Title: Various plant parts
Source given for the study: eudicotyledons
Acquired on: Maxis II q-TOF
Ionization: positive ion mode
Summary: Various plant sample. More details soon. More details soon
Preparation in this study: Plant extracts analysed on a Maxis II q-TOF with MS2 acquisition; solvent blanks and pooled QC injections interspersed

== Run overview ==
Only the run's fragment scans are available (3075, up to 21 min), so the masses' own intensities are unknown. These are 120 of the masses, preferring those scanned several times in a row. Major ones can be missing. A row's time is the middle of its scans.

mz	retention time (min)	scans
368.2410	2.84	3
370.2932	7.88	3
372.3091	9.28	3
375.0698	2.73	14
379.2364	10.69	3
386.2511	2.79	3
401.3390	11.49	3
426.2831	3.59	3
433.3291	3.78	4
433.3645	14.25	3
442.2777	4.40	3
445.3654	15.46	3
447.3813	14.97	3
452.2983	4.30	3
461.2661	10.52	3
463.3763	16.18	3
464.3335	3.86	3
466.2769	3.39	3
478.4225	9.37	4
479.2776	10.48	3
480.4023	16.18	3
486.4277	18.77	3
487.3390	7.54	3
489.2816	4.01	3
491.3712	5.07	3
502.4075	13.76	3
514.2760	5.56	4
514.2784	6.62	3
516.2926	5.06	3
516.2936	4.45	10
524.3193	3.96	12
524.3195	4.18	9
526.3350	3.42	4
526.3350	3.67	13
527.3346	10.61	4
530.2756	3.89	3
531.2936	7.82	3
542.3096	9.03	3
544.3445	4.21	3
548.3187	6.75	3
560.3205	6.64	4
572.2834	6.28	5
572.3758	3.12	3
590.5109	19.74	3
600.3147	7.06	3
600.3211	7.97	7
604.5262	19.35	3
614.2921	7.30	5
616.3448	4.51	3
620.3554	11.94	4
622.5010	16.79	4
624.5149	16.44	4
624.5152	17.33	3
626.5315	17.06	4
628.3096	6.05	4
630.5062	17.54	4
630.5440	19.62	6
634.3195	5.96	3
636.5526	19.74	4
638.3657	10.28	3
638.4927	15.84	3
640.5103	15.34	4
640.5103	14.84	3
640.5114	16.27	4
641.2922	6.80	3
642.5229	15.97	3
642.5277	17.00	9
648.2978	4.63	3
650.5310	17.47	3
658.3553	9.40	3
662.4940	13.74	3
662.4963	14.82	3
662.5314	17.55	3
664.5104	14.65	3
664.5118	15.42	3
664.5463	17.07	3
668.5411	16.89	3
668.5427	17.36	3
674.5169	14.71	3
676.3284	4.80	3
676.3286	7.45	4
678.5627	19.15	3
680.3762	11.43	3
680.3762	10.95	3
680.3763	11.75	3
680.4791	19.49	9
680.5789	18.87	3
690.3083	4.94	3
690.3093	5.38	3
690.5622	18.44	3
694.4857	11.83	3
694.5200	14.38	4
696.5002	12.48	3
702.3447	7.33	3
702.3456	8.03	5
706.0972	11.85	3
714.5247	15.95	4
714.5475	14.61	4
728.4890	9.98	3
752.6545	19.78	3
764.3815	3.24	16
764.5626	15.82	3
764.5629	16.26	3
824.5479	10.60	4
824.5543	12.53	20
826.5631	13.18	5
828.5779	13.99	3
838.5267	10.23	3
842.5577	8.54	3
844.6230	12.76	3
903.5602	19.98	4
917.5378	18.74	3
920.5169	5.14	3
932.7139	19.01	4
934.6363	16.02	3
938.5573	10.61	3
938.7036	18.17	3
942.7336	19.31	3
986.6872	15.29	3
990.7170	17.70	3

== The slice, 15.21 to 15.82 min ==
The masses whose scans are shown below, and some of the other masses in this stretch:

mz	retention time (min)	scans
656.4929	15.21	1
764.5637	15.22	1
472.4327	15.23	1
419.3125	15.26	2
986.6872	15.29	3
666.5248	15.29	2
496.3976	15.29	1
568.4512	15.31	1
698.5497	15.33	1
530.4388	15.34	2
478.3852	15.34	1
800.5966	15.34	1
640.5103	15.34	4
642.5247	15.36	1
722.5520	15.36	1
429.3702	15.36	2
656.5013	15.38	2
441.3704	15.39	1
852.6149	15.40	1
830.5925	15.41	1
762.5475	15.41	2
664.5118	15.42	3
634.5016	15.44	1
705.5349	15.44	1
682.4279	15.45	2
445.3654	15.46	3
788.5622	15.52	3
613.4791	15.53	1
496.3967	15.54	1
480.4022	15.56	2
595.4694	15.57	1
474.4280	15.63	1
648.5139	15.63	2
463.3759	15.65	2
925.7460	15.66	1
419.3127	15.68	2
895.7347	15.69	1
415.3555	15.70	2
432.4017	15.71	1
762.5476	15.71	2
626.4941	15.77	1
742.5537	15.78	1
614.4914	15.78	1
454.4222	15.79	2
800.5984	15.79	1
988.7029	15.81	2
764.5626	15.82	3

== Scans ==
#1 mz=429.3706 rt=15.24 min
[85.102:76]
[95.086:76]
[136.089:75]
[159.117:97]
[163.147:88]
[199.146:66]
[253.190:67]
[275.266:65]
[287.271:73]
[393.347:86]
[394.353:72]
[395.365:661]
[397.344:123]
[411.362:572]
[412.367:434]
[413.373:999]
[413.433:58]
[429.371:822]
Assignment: Precursor loses H2O to 411.362. Fragment formulas: 411.362 C29H47O+, 397.344 C28H45O+, 287.271 C21H35+, 85.102 C6H13+. Ion formula probably C29H49O2+.

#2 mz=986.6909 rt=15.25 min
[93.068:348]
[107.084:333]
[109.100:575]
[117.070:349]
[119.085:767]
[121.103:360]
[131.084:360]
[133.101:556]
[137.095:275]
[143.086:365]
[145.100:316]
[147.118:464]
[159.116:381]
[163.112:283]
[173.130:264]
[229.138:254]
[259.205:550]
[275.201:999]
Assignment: Small ions: 143.086 C11H11+, 119.085 C9H11+, 117.070 C9H9+.

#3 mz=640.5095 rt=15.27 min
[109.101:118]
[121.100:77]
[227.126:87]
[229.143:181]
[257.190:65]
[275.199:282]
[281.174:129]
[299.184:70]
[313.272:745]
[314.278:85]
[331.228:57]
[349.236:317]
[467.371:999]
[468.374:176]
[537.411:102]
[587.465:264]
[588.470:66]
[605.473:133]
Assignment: Precursor loses H2O + NH3 to 605.473. Fragments: 467.371 C28H51O5+, 313.272 C19H37O3+. Ion formula probably C37H70NO7+.

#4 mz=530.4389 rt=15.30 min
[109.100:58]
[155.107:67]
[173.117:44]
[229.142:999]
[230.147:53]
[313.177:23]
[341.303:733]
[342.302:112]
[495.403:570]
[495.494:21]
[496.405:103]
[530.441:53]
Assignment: Precursor loses H2O + NH3 to 495.403. Assigned ions: 495.403 C30H55O5+, 341.303 C21H41O3+, 229.142 C12H21O4+. Ion formula probably C30H60NO6+.

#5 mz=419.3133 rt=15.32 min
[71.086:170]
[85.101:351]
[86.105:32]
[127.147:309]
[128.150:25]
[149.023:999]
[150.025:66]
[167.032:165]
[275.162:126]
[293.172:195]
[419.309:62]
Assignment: Fragment formulas: 275.162 C17H23O3+, 167.032 C8H7O4+, 149.023 C8H5O3+, 85.101 C6H13+, 71.086 C5H11+. Tentatively Diisononyl phthalate, CC(C)CCCCCCOC(=O)c1ccccc1C(=O)OCCCCCCC(C)C or a related isomer (C26H42O4, [M+H]+). Likely class: Benzene and substituted derivatives.

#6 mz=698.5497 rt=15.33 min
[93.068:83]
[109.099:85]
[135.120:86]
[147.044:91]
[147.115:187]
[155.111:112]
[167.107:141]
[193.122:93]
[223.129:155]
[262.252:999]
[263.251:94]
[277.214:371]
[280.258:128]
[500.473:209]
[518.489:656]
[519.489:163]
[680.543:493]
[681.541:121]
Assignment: Precursor loses H2O to 680.543, C6H12O6 to 518.489. Assigned ions: 680.543 C40H74NO7+, 518.489 C34H64NO2+, 277.214 C18H29O2+, 262.252 C18H32N+, 193.122 C12H17O2+, 167.107 C10H15O2+. Likely formula C40H75NO8 ([M+H]+, ion C40H76NO8+). Likely class: Sphingolipids.

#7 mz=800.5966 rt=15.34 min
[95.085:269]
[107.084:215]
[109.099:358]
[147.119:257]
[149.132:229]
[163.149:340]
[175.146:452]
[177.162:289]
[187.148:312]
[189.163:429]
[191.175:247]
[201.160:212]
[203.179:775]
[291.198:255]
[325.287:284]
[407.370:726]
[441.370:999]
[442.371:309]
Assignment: Ion formula probably C48H82NO8+.

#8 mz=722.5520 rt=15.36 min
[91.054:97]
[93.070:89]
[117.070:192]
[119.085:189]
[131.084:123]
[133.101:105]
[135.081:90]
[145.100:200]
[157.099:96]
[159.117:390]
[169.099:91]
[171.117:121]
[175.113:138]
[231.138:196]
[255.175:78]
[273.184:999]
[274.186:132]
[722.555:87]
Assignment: Fragment formulas: 273.184 C18H25O2+, 231.138 C15H19O2+, 171.117 C13H15+, 119.085 C9H11+, 117.070 C9H9+, 91.054 C7H7+. Ion formula probably C42H76NO8+.

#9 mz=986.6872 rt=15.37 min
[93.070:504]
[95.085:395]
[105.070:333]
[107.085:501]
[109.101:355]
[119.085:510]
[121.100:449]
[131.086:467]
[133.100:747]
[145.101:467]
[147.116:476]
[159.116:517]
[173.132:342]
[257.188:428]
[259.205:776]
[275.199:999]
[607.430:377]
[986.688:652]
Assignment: Small ions: 131.086 C10H11+, 119.085 C9H11+, 107.085 C8H11+, 95.085 C7H11+, 93.070 C7H9+.

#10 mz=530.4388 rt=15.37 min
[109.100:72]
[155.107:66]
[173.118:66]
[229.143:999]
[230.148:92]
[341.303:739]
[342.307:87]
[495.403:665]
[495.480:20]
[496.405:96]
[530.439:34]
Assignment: Precursor loses H2O + NH3 to 495.403. Fragments: 495.403 C30H55O5+, 341.303 C21H41O3+, 229.143 C12H21O4+, 173.118 C9H17O3+, 155.107 C9H15O2+, 109.100 C8H13+. Ion formula probably C30H60NO6+.

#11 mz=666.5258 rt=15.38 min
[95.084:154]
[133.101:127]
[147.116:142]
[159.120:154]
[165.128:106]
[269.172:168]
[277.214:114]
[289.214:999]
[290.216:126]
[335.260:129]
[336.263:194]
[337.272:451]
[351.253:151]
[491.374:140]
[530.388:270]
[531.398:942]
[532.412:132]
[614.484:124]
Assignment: Likely formula C39H68O7 ([M+NH4]+, ion C39H72NO7+). This scan alone may not settle the call.

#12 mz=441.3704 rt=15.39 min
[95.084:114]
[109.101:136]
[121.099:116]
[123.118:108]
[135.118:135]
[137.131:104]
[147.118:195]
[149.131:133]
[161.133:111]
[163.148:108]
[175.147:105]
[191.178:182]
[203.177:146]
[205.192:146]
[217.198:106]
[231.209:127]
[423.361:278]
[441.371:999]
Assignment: Precursor loses H2O to 423.361. Assigned ions: 423.361 C30H47O+, 191.178 C14H23+, 109.101 C8H13+. Ion formula C30H49O2+; adduct and structure open.

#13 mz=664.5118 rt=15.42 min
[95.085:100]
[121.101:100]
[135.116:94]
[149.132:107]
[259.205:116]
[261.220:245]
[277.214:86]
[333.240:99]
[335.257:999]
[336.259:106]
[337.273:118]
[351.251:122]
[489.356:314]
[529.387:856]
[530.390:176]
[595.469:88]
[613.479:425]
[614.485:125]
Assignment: Ion formula probably C39H70NO7+.

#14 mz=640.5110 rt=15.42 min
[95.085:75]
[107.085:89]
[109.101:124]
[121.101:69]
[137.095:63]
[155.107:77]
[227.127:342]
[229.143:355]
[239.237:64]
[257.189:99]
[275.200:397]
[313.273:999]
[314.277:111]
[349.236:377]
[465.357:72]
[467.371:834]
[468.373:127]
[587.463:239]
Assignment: Fragment formulas: 467.371 C28H51O5+, 313.273 C19H37O3+. Ion formula probably C37H70NO7+.

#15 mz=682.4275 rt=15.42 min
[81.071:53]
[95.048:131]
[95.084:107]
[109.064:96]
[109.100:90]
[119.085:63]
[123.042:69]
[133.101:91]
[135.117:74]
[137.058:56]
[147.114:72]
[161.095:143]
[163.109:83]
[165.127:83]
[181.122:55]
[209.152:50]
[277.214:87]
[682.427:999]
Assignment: Small ions: 119.085 C9H11+, 109.100 C8H13+, 95.084 C7H11+.

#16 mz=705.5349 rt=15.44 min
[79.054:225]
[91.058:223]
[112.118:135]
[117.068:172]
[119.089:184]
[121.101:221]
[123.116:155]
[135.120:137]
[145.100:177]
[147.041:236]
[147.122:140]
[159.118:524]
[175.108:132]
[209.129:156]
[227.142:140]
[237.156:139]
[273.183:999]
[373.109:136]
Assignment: Small ions: 123.116 C9H15+, 79.054 C6H7+.

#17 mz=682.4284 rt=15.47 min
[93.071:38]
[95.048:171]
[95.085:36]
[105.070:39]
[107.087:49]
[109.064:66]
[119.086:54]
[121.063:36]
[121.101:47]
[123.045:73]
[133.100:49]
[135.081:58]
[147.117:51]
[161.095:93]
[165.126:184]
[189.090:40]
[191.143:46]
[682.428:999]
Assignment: Small ions: 135.081 C9H11O+, 123.045 C7H7O2+, 119.086 C9H11+, 105.070 C8H9+, 95.085 C7H11+. Candidate ion formulas, none certain: C40H60NO8+ 0.19.

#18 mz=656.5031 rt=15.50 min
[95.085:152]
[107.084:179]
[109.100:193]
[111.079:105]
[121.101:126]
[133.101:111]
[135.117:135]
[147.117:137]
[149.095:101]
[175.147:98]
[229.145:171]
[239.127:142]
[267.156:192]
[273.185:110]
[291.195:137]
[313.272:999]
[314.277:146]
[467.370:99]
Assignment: Likely formula C37H66O8 ([M+NH4]+, ion C37H70NO8+). Likely class: Fatty Acyls.

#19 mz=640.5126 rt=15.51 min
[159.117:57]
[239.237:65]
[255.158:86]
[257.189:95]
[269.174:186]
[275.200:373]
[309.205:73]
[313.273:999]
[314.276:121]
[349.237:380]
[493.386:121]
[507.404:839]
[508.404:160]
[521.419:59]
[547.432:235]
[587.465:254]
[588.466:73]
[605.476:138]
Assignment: Precursor loses H2O + NH3 to 605.476. Fragment formulas: 507.404 C31H55O5+, 349.237 C21H33O4+, 313.273 C19H37O3+, 275.200 C18H27O2+. Ion formula probably C37H70NO7+.

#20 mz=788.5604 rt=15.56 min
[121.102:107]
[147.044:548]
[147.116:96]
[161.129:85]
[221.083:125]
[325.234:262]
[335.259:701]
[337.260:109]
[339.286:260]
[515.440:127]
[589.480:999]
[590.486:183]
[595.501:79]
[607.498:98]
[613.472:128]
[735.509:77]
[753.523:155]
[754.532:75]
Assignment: Not annotated.

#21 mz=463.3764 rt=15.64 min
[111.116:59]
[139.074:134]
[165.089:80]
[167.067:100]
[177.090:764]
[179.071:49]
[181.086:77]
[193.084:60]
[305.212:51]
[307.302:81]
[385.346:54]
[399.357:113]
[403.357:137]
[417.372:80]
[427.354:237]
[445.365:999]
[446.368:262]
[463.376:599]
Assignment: Precursor loses C2H4O2 to 403.357. Assigned ions: 445.365 C29H49O3+, 427.354 C29H47O2+, 177.090 C11H13O2+. Likely formula C29H50O4 ([M+H]+, ion C29H51O4+).
Candidates for C29H50O4 [M+H]+, with the chance of each: 0.12 CC1=C(C)C(=O)C2(CCC(C)(O)CCCC(C)CCCC(C)CCCC(C)C)OC2(C)C1=O; 0.11 Alpha-Tocospiro A, CC(=O)C1(O)C(C)=C(C)C(=O)C12CCC(C)(CCCC(C)CCCC(C)CCCC(C)C)O2; 0.11 CC1=C(CCC(C)(O)CCCC(C)CCCC(C)CCCC(C)C)C(=O)C2(C)OC2(C)C1=O; 0.05 CC(=O)C12OC(C)(CCCC(C)CCCC(C)CCCC(C)C)CCC1(O)C(=O)C(C)=C2C; 0.03 CC1=C2CCC(C)(CCCC(C)CCCC(C)CCCC(C)C)OC23OC3(C)C(C)(O)C1=O; 0.58 other

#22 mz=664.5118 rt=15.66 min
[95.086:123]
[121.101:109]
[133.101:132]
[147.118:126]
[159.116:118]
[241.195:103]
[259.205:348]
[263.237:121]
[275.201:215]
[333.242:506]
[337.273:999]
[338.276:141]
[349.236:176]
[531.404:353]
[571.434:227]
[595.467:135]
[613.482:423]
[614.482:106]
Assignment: Small ions: 95.086 C7H11+. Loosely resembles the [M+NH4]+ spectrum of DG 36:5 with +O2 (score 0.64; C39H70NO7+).

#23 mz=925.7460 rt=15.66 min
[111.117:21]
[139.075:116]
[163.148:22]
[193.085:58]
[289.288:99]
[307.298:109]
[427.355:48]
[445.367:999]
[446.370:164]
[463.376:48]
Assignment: Elutes with scan 21, and together they fit one molecule, C29H50O4, as [M+H]+ there and [2M+H]+ here. That would make the ion C58H101O8+.

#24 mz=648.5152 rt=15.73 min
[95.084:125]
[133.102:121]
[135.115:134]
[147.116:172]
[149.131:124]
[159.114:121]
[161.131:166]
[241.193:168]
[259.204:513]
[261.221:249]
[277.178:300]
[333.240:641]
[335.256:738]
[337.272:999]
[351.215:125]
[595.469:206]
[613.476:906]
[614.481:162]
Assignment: Assigned ions: 337.272 C21H37O3+, 335.256 C21H35O3+, 333.240 C21H33O3+. Ion formula probably C39H70NO6+.

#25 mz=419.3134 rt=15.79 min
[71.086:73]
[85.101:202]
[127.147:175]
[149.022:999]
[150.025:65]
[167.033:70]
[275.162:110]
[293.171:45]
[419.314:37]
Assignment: Assigned ions: 275.162 C17H23O3+, 149.022 C8H5O3+, 127.147 C9H19+, 85.101 C6H13+. Tentatively Diisononyl phthalate, CC(C)CCCCCCOC(=O)c1ccccc1C(=O)OCCCCCCC(C)C or a related isomer (C26H42O4, [M+H]+). Likely class: Benzene and substituted derivatives.

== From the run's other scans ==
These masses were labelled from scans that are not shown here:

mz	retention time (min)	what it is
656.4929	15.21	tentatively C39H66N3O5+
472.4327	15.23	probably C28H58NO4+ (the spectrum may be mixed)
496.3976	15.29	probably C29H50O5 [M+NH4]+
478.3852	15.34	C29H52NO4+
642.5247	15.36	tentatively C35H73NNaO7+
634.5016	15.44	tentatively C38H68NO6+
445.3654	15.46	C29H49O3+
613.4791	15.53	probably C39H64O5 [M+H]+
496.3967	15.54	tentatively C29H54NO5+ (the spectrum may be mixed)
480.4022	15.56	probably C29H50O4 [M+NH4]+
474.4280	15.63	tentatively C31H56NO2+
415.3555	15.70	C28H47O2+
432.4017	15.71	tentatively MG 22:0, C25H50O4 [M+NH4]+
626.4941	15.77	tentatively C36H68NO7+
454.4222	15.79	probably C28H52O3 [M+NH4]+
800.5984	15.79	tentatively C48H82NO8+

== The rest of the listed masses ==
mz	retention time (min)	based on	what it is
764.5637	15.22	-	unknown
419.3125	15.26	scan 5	tentatively Diisononyl phthalate or an isomer, C26H42O4 [M+H]+, usually a lab contaminant
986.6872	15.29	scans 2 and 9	unknown
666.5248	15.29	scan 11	probably C39H68O7 [M+NH4]+
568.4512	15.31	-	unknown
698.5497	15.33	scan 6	probably C40H75NO8 [M+H]+
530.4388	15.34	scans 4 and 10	tentatively C30H60NO6+
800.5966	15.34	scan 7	tentatively C48H82NO8+
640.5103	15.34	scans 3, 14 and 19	tentatively C37H70NO7+
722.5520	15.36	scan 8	tentatively C42H76NO8+
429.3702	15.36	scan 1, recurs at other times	tentatively C29H49O2+ (perhaps background, or a peak's tail)
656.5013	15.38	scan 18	probably C37H66O8 [M+NH4]+
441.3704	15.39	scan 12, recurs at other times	probably C30H49O2+ (perhaps background, or a peak's tail)
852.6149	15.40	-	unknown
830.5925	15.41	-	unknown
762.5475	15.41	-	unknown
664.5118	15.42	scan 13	tentatively C39H70NO7+
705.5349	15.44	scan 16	unknown
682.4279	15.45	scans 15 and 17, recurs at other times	unknown (perhaps background, or a peak's tail)
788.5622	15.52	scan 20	unknown
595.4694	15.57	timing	probably [M+H-H2O]+ of the molecule that gives 613.4791 (C39H64O5)
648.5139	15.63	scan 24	tentatively C39H70NO6+
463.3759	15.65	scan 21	probably C29H50O4 [M+H]+
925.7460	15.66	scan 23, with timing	probably [2M+H]+ of the molecule that gives 463.3759 (C29H50O4)
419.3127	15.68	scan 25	tentatively Diisononyl phthalate or an isomer, C26H42O4 [M+H]+, usually a lab contaminant
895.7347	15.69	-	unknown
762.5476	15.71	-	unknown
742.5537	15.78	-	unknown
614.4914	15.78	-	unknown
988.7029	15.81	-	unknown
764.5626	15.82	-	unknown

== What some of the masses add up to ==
- At 15.53 min, 2 masses probably come from one molecule, C39H64O5: 613.4791 [M+H]+ and 595.4694 [M+H-H2O]+.
- At 15.65 min, 2 masses probably come from one molecule, C29H50O4: 463.3759 [M+H]+ and 925.7460 [2M+H]+.